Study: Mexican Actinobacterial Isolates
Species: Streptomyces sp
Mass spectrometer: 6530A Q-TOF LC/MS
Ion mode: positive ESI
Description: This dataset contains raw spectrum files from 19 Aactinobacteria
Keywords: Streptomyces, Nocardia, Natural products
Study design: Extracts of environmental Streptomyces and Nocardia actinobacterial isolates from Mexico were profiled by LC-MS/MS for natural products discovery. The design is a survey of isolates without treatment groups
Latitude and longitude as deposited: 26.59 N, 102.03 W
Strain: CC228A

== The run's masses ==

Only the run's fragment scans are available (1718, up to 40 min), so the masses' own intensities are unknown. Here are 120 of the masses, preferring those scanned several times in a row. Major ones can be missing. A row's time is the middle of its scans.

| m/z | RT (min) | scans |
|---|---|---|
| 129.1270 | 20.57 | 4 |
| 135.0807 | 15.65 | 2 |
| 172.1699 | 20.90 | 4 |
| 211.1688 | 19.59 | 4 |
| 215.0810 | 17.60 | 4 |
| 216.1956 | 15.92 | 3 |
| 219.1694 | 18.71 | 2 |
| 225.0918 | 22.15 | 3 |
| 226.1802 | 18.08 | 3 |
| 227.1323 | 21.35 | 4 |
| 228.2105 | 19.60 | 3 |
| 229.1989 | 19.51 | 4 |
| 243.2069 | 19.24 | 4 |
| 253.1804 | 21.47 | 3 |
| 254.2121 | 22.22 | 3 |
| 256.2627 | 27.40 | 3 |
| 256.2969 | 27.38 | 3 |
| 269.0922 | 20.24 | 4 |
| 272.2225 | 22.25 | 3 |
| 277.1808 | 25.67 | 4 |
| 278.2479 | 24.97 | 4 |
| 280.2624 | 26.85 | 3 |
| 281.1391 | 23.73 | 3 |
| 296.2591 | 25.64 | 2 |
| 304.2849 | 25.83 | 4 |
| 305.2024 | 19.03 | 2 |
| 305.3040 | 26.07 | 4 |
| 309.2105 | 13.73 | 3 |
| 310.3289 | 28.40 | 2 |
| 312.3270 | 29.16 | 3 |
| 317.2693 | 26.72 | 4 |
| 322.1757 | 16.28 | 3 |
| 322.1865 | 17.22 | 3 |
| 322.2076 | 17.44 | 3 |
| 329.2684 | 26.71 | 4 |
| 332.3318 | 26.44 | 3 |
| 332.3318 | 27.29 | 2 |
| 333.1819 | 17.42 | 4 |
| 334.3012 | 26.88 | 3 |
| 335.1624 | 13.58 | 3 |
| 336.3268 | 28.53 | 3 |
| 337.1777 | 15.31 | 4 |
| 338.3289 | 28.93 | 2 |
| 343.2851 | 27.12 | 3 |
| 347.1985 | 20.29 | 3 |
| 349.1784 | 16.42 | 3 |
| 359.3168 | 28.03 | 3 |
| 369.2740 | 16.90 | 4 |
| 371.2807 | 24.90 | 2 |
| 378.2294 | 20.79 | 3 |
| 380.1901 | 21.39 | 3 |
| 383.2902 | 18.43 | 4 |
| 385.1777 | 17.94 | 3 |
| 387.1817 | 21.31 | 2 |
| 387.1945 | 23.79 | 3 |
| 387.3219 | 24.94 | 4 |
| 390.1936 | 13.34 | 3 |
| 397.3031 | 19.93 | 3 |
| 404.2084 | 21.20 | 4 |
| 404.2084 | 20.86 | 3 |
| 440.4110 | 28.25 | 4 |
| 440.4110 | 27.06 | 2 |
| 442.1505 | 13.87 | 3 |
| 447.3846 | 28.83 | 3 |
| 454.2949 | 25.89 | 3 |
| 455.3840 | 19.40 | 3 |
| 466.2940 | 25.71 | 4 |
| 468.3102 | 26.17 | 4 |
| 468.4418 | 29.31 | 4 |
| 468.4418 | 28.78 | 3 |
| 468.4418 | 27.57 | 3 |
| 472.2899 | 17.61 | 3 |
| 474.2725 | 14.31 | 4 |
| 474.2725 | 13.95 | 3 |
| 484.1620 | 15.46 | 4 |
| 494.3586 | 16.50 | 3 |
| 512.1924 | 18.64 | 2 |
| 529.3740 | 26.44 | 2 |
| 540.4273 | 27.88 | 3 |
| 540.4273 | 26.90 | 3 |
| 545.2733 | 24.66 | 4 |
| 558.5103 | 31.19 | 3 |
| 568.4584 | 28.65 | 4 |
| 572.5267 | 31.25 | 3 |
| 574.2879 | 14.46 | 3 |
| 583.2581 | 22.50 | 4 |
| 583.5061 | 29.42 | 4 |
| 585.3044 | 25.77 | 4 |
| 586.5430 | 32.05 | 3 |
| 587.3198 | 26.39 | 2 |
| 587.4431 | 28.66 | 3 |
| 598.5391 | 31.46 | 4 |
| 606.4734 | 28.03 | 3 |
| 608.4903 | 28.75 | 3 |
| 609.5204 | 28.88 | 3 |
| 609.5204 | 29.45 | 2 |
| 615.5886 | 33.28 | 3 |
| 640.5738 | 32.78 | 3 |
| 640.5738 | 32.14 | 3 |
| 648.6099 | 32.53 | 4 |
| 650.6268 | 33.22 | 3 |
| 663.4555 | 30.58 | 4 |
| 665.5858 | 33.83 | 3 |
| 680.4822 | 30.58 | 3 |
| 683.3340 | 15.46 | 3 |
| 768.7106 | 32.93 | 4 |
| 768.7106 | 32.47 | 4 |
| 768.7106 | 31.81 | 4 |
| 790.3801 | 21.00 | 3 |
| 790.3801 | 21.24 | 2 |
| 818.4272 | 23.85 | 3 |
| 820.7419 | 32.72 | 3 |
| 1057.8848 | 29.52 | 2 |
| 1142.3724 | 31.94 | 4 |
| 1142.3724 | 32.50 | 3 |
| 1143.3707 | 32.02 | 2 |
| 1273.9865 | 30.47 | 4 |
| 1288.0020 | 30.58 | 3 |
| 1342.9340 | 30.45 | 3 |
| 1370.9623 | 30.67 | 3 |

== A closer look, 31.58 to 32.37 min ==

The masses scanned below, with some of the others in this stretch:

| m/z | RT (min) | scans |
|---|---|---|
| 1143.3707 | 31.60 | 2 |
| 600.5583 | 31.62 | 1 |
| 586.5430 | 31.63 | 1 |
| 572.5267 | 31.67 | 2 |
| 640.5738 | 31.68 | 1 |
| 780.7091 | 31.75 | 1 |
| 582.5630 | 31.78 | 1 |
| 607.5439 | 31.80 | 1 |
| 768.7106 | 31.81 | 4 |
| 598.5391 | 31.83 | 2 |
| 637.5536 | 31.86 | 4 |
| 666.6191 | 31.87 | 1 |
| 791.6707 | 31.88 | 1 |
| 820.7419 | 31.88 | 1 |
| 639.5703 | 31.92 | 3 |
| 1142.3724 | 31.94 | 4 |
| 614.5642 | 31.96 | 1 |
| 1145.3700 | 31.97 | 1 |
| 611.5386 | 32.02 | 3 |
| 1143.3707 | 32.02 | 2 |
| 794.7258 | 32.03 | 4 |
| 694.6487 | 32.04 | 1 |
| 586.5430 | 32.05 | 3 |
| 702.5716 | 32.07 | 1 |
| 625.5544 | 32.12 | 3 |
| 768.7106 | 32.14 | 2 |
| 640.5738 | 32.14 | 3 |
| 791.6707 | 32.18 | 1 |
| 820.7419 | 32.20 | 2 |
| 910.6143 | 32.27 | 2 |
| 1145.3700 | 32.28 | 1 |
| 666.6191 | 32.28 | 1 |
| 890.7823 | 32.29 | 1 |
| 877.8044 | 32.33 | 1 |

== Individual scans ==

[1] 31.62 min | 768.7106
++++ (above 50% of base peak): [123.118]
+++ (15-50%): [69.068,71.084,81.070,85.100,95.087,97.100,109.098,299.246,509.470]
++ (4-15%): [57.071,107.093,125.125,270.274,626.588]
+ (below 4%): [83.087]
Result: Ion formula probably C47H94NO6+.
Peaks: 57.071 C4H9+; 69.068 C5H9+; 71.084 C5H11+; 81.070 C6H9+; 85.100 C6H13+; 95.087 C7H11+; 97.100 C7H13+; 123.118 C9H15+

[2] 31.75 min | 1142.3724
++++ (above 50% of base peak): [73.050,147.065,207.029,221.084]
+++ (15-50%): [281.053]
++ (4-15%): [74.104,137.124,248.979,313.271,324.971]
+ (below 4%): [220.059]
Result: Likely siloxane background ion.

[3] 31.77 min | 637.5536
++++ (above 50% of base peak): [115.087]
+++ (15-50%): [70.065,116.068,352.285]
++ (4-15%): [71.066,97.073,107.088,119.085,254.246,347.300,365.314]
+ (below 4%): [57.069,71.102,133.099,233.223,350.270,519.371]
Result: Ion C38H73N2O5+, likely [M+H]+ of C38H72N2O5; structure open.
Peaks: 70.065 C4H8N+; 115.087 C5H11N2O+; 119.085 C9H11+; 254.246 C16H32NO+; 352.285 C21H38NO3+; 365.314 C22H41N2O2+

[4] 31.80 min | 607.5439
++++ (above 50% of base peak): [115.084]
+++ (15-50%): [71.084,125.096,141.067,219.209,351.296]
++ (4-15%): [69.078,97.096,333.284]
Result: Ion formula probably C37H71N2O4+.

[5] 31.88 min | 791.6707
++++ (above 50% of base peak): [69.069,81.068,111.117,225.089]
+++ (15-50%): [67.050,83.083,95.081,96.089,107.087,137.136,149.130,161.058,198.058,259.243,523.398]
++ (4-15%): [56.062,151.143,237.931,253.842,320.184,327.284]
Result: Ion formula probably C56H87O2+.
Peaks: 69.069 C5H9+; 81.068 C6H9+; 107.087 C8H11+; 111.117 C8H15+; 161.058 C10H9O2+; 225.089 C15H13O2+; 259.243 C19H31+; 523.398 C38H51O+
Structure candidates for C56H86O2 [M+H]+, most likely first: Hexahydromenaquinone MK-9(II,III,VIII-H6, CC(C)=CCCC(C)CCCC(C)=CCCC(C)=CCCC(C)=CCCC(C)=CCCC(C)CCCC(C)CCCC(C)=CCC1=C(C)C(=O)c2ccccc2C1=O (0.25); none of these (0.75)

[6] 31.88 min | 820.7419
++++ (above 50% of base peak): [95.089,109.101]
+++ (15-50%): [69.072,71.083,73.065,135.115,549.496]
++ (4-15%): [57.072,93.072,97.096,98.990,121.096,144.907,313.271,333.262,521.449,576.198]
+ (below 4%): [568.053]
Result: Ion C51H98NO6+, likely [M+NH4]+ of C51H94O6; structure open.
Peaks: 57.072 C4H9+; 73.065 C4H9O+; 93.072 C7H9+; 109.101 C8H13+; 135.115 C10H15+; 313.271 C19H37O3+; 333.262 C18H37O5+

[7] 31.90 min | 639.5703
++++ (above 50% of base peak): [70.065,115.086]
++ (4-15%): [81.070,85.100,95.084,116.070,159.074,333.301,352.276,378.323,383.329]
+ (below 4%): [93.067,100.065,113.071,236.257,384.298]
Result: Ion C38H75N2O5+, likely [M+H]+ of C38H74N2O5; structure open.
Peaks: 70.065 C4H8N+; 81.070 C6H9+; 85.100 C6H13+; 95.084 C7H11+; 115.086 C5H11N2O+; 116.070 C5H10NO2+; 333.301 C19H41O4+; 378.323 C20H44NO5+; 383.329 C22H43N2O3+
Structure candidates for C38H74N2O5 [M+H]+, most likely first: CCCCCCCCCCCCCCCCC(=O)OC(CCCCCCCCCCCCC)CC(=O)NC(CCCN)C(=O)O (in silico) (0.08); CCCCCCCCCCCCCCCCC(=O)OC(CCCCCCCC)CCCCCCC(=O)NC(CCCN)C(=O)O (0.03); CC(C)CCCCCCCCCCCCCC(=O)OC(CCCCCCCCCCC(C)C)CC(=O)NC(CCCN)C(=O)O (in silico) (0.03); none of these (0.86)

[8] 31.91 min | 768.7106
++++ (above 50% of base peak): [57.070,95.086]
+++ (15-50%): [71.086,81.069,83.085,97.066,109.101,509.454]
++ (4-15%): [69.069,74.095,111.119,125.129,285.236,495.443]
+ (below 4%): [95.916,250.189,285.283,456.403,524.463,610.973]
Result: Ion formula probably C47H94NO6+.
Peaks: 57.070 C4H9+; 69.069 C5H9+; 71.086 C5H11+; 81.069 C6H9+; 83.085 C6H11+; 95.086 C7H11+; 97.066 C6H9O+; 109.101 C8H13+; 495.443 C31H59O4+; 509.454 C32H61O4+

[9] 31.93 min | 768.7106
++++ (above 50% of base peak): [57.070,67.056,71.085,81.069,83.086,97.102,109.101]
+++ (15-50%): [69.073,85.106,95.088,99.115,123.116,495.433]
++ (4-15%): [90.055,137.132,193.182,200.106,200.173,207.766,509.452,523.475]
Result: Ion formula probably C47H94NO6+.
Peaks: 57.070 C4H9+; 67.056 C5H7+; 71.085 C5H11+; 81.069 C6H9+; 83.086 C6H11+; 97.102 C7H13+; 109.101 C8H13+; 123.116 C9H15+; 137.132 C10H17+; 200.106 C13H14NO+; 509.452 C32H61O4+; 523.475 C33H63O4+

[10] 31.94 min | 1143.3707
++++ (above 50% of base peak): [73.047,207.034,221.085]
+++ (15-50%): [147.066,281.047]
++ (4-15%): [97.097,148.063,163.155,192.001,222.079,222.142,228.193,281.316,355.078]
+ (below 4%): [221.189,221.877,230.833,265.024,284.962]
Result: Likely siloxane background ion.

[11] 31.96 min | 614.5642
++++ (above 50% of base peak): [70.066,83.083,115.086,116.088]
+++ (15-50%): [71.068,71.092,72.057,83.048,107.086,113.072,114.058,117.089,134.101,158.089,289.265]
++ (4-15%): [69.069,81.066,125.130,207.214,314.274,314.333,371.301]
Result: Fragments with one fitting formula: 115.086 C5H11N2O+, 113.072 C5H9N2O+, 70.066 C4H8N+, 69.069 C5H9+.

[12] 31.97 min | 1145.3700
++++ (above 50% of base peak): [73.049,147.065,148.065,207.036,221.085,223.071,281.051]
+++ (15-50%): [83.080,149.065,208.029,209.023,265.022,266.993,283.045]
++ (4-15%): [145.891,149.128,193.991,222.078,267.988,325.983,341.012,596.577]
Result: Likely siloxane background ion.

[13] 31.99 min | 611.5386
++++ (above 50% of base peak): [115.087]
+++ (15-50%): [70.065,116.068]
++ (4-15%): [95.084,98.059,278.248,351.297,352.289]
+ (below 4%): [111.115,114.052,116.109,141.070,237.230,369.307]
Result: Ion C36H71N2O5+, likely [M+H]+ of C36H70N2O5; structure open.
Peaks: 70.065 C4H8N+; 95.084 C7H11+; 98.059 C5H8NO+; 115.087 C5H11N2O+; 278.248 C18H32NO+; 351.297 C21H39N2O2+; 352.289 C21H38NO3+
Structure candidates for C36H70N2O5 [M+H]+, most likely first: CCCCCCCCCCCCCCCC(=O)OC(CCCCCCC)CCCCCCC(=O)NC(CCCN)C(=O)O (0.09); CCCCCCCCCCCCCCCC(=O)OC(CCCCCCCCCCCC)CC(=O)NC(CCCN)C(=O)O (in silico) (0.06); none of these (0.85)

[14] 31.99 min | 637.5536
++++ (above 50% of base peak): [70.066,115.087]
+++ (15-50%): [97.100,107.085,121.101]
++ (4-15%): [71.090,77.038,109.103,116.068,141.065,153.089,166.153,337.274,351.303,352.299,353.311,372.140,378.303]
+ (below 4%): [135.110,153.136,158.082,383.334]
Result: Ion formula probably C38H73N2O5+.
Peaks: 70.066 C4H8N+; 77.038 C6H5+; 97.100 C7H13+; 107.085 C8H11+; 109.103 C8H13+; 115.087 C5H11N2O+; 121.101 C9H13+; 141.065 C6H9N2O2+; 153.089 C4H13N2O4+; 351.303 C21H39N2O2+; 378.303 C23H40NO3+
Structure candidates for C38H72N2O5 [M+H]+, most likely first: CCCCCCCC=CCCCCCCCC(=O)OC(CCCCCCCC)CCCCCCC(=O)NC(CCCN)C(=O)O (0.12); CCCCCC=CCCCCCCCC(=O)OC(CCCCCCCCC)CCCCCCCC(=O)NC(CCCN)C(=O)O (0.07); CCCCCCC=CCCCCCCCC(=O)OC(CCCCCCCC)CCCCCCCC(=O)NC(CCCN)C(=O)O (0.07); CCCCCCCCCC=CCCCCCCCC(=O)OC(CCCCCC)CCCCCCC(=O)NC(CCCN)C(=O)O (0.05); CCCCCCCCC=CCCCCCCCC(=O)OC(CCCCCCC)CCCCCCC(=O)NC(CCCN)C(=O)O (0.05); none of these (0.64)

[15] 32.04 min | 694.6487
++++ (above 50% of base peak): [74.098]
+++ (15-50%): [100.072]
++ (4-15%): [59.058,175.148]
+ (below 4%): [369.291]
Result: Ion formula probably C47H84NO2+.
Peaks: 175.148 C13H19+

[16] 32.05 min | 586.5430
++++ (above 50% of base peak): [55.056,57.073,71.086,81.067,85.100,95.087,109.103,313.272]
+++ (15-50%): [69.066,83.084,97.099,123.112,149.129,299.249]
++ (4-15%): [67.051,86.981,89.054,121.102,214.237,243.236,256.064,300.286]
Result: diacylglycerol; DG 16:0_16:0; C35H68O5; [M+NH4]+.
Peaks: 55.056 C4H7+; 71.086 C5H11+; 83.084 C6H11+; 85.100 C6H13+; 95.087 C7H11+; 121.102 C9H13+; 313.272 C19H37O3+

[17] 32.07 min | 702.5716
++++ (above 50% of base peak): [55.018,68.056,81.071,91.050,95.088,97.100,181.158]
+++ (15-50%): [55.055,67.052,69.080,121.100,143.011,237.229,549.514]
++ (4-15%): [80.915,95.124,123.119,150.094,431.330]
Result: Fragments with one fitting formula: 97.100 C7H13+, 81.071 C6H9+, 55.055 C4H7+, 55.018 C3H3O+.

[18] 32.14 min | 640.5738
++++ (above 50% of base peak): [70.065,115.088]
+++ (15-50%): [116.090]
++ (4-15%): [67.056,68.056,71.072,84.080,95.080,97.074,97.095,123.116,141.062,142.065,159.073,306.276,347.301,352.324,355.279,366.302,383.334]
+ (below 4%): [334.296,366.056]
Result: Fragments with one fitting formula: 115.088 C5H11N2O+, 84.080 C5H10N+, 70.065 C4H8N+, 67.056 C5H7+.

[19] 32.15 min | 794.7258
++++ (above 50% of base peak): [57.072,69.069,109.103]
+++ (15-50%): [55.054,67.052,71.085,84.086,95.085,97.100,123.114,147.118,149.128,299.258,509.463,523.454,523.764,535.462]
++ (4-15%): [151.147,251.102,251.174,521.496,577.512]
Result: Ion formula probably C49H96NO6+.
Peaks: 55.054 C4H7+; 69.069 C5H9+; 71.085 C5H11+; 95.085 C7H11+; 97.100 C7H13+; 109.103 C8H13+; 147.118 C11H15+; 151.147 C11H19+; 299.258 C18H35O3+; 521.496 C34H65O3+

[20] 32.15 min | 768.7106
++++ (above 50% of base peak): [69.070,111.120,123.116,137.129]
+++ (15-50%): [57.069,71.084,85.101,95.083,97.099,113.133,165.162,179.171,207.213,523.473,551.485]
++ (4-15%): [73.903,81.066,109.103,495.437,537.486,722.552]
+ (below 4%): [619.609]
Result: Level 3: TG 44:0 | C47H90O6 | [M+NH4]+.
Peaks: 57.069 C4H9+; 69.070 C5H9+; 71.084 C5H11+; 85.101 C6H13+; 109.103 C8H13+; 113.133 C8H17+; 123.116 C9H15+; 165.162 C12H21+; 207.213 C15H27+; 495.437 C31H59O4+; 523.473 C33H63O4+; 537.486 C34H65O4+

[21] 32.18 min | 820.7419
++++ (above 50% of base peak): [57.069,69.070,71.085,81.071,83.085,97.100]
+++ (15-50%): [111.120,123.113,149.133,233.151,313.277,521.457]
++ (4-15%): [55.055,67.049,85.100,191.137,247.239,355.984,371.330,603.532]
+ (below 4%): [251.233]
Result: Ion formula probably C51H98NO6+.
Peaks: 55.055 C4H7+; 57.069 C4H9+; 69.070 C5H9+; 71.085 C5H11+; 81.071 C6H9+; 83.085 C6H11+; 85.100 C6H13+; 97.100 C7H13+; 149.133 C11H17+; 371.330 C26H43O+; 521.457 C33H61O4+; 603.532 C39H71O4+

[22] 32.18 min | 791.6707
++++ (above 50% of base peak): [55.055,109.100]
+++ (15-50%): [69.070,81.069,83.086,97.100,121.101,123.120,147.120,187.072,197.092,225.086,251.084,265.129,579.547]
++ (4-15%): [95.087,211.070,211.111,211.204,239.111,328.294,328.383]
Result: Fragments with one fitting formula: 97.100 C7H13+, 95.087 C7H11+, 83.086 C6H11+, 69.070 C5H9+, 55.055 C4H7+.

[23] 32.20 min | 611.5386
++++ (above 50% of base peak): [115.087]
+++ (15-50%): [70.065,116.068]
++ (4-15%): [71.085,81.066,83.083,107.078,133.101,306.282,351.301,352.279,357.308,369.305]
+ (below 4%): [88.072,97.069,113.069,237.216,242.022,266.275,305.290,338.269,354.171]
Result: Ion C36H71N2O5+, likely [M+H]+ of C36H70N2O5; structure open.
Peaks: 70.065 C4H8N+; 71.085 C5H11+; 115.087 C5H11N2O+; 133.101 C10H13+; 306.282 C20H36NO+; 351.301 C21H39N2O2+; 357.308 C20H41N2O3+; 369.305 C22H41O4+
Structure candidates for C36H70N2O5 [M+H]+, most likely first: CCCCCCCCCCCCCCCC(=O)OC(CCCCCCC)CCCCCCC(=O)NC(CCCN)C(=O)O (0.09); CCCCCCCCCCCCCCCC(=O)OC(CCCCCCCCCCCC)CC(=O)NC(CCCN)C(=O)O (in silico) (0.06); none of these (0.85)

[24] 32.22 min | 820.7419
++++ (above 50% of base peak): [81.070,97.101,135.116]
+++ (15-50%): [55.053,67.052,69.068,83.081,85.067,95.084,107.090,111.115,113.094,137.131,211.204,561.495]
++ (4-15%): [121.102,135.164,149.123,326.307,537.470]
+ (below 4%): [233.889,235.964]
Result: Ion formula probably C51H98NO6+.
Peaks: 55.053 C4H7+; 67.052 C5H7+; 81.070 C6H9+; 85.067 C5H9O+; 97.101 C7H13+; 113.094 C7H13O+; 121.102 C9H13+; 135.116 C10H15+; 137.131 C10H17+; 211.204 C14H27O+; 326.307 C20H40NO2+

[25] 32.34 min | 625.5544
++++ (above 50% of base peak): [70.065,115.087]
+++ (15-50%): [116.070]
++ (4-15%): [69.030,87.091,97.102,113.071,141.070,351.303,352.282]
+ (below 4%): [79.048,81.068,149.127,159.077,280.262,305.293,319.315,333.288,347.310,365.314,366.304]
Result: Ion C37H73N2O5+, likely [M+H]+ of C37H72N2O5; structure open.
Peaks: 70.065 C4H8N+; 87.091 C4H11N2+; 97.102 C7H13+; 113.071 C5H9N2O+; 115.087 C5H11N2O+; 116.070 C5H10NO2+; 141.070 C11H9+; 351.303 C21H39N2O2+; 352.282 C21H38NO3+
Structure candidates for C37H72N2O5 [M+H]+, most likely first: CCCCCCCCCCCCCCCC(=O)OC(CCCCCCCCCCCCC)CC(=O)NC(CCCN)C(=O)O (0.20); CCCCCCCCCCCCCCCC(=O)OC(CCCCCCCC)CCCCCCC(=O)NC(CCCN)C(=O)O (0.05); none of these (0.75)

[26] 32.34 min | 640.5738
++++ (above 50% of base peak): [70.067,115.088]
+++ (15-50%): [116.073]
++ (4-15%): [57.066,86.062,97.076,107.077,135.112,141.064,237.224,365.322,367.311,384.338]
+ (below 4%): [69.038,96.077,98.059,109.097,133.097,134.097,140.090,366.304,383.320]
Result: Fragments with one fitting formula: 135.112 C5H15N2O2+, 115.088 C5H11N2O+, 70.067 C4H8N+.

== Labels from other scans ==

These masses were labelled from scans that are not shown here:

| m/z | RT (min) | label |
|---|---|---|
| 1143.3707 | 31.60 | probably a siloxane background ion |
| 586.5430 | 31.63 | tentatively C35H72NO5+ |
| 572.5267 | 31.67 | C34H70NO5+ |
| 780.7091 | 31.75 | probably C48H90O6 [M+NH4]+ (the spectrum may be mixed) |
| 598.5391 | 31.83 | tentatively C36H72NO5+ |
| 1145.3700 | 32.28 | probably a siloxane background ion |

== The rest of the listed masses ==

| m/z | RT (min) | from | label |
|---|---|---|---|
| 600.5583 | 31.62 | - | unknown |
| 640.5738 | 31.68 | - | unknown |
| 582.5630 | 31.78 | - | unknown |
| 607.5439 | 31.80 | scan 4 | tentatively C37H71N2O4+ |
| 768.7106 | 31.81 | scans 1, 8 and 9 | tentatively C47H94NO6+ |
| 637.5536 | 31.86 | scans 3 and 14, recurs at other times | probably C38H72N2O5 [M+H]+ (perhaps background, or a peak's tail) |
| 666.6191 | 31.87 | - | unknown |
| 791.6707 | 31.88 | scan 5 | tentatively C56H87O2+ |
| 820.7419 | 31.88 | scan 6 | probably C51H94O6 [M+NH4]+ |
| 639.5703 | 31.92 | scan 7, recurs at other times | probably C38H74N2O5 [M+H]+ (perhaps background, or a peak's tail) |
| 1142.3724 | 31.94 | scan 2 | probably a siloxane background ion |
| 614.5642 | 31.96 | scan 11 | unknown |
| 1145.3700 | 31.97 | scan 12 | probably a siloxane background ion |
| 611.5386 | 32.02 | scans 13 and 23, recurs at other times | probably C36H70N2O5 [M+H]+ (perhaps background, or a peak's tail) |
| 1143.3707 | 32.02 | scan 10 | probably a siloxane background ion |
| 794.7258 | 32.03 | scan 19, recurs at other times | tentatively C49H96NO6+ (perhaps background, or a peak's tail) |
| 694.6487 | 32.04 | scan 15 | tentatively C47H84NO2+ |
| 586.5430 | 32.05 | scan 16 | DG 16:0_16:0, C35H68O5 [M+NH4]+ |
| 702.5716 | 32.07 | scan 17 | unknown |
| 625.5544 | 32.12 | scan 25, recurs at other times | probably C37H72N2O5 [M+H]+ (perhaps background, or a peak's tail) |
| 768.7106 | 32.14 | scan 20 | TG 44:0, C47H90O6 [M+NH4]+ |
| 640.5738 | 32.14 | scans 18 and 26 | unknown |
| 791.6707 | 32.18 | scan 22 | unknown |
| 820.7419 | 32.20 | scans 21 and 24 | tentatively C51H98NO6+ |
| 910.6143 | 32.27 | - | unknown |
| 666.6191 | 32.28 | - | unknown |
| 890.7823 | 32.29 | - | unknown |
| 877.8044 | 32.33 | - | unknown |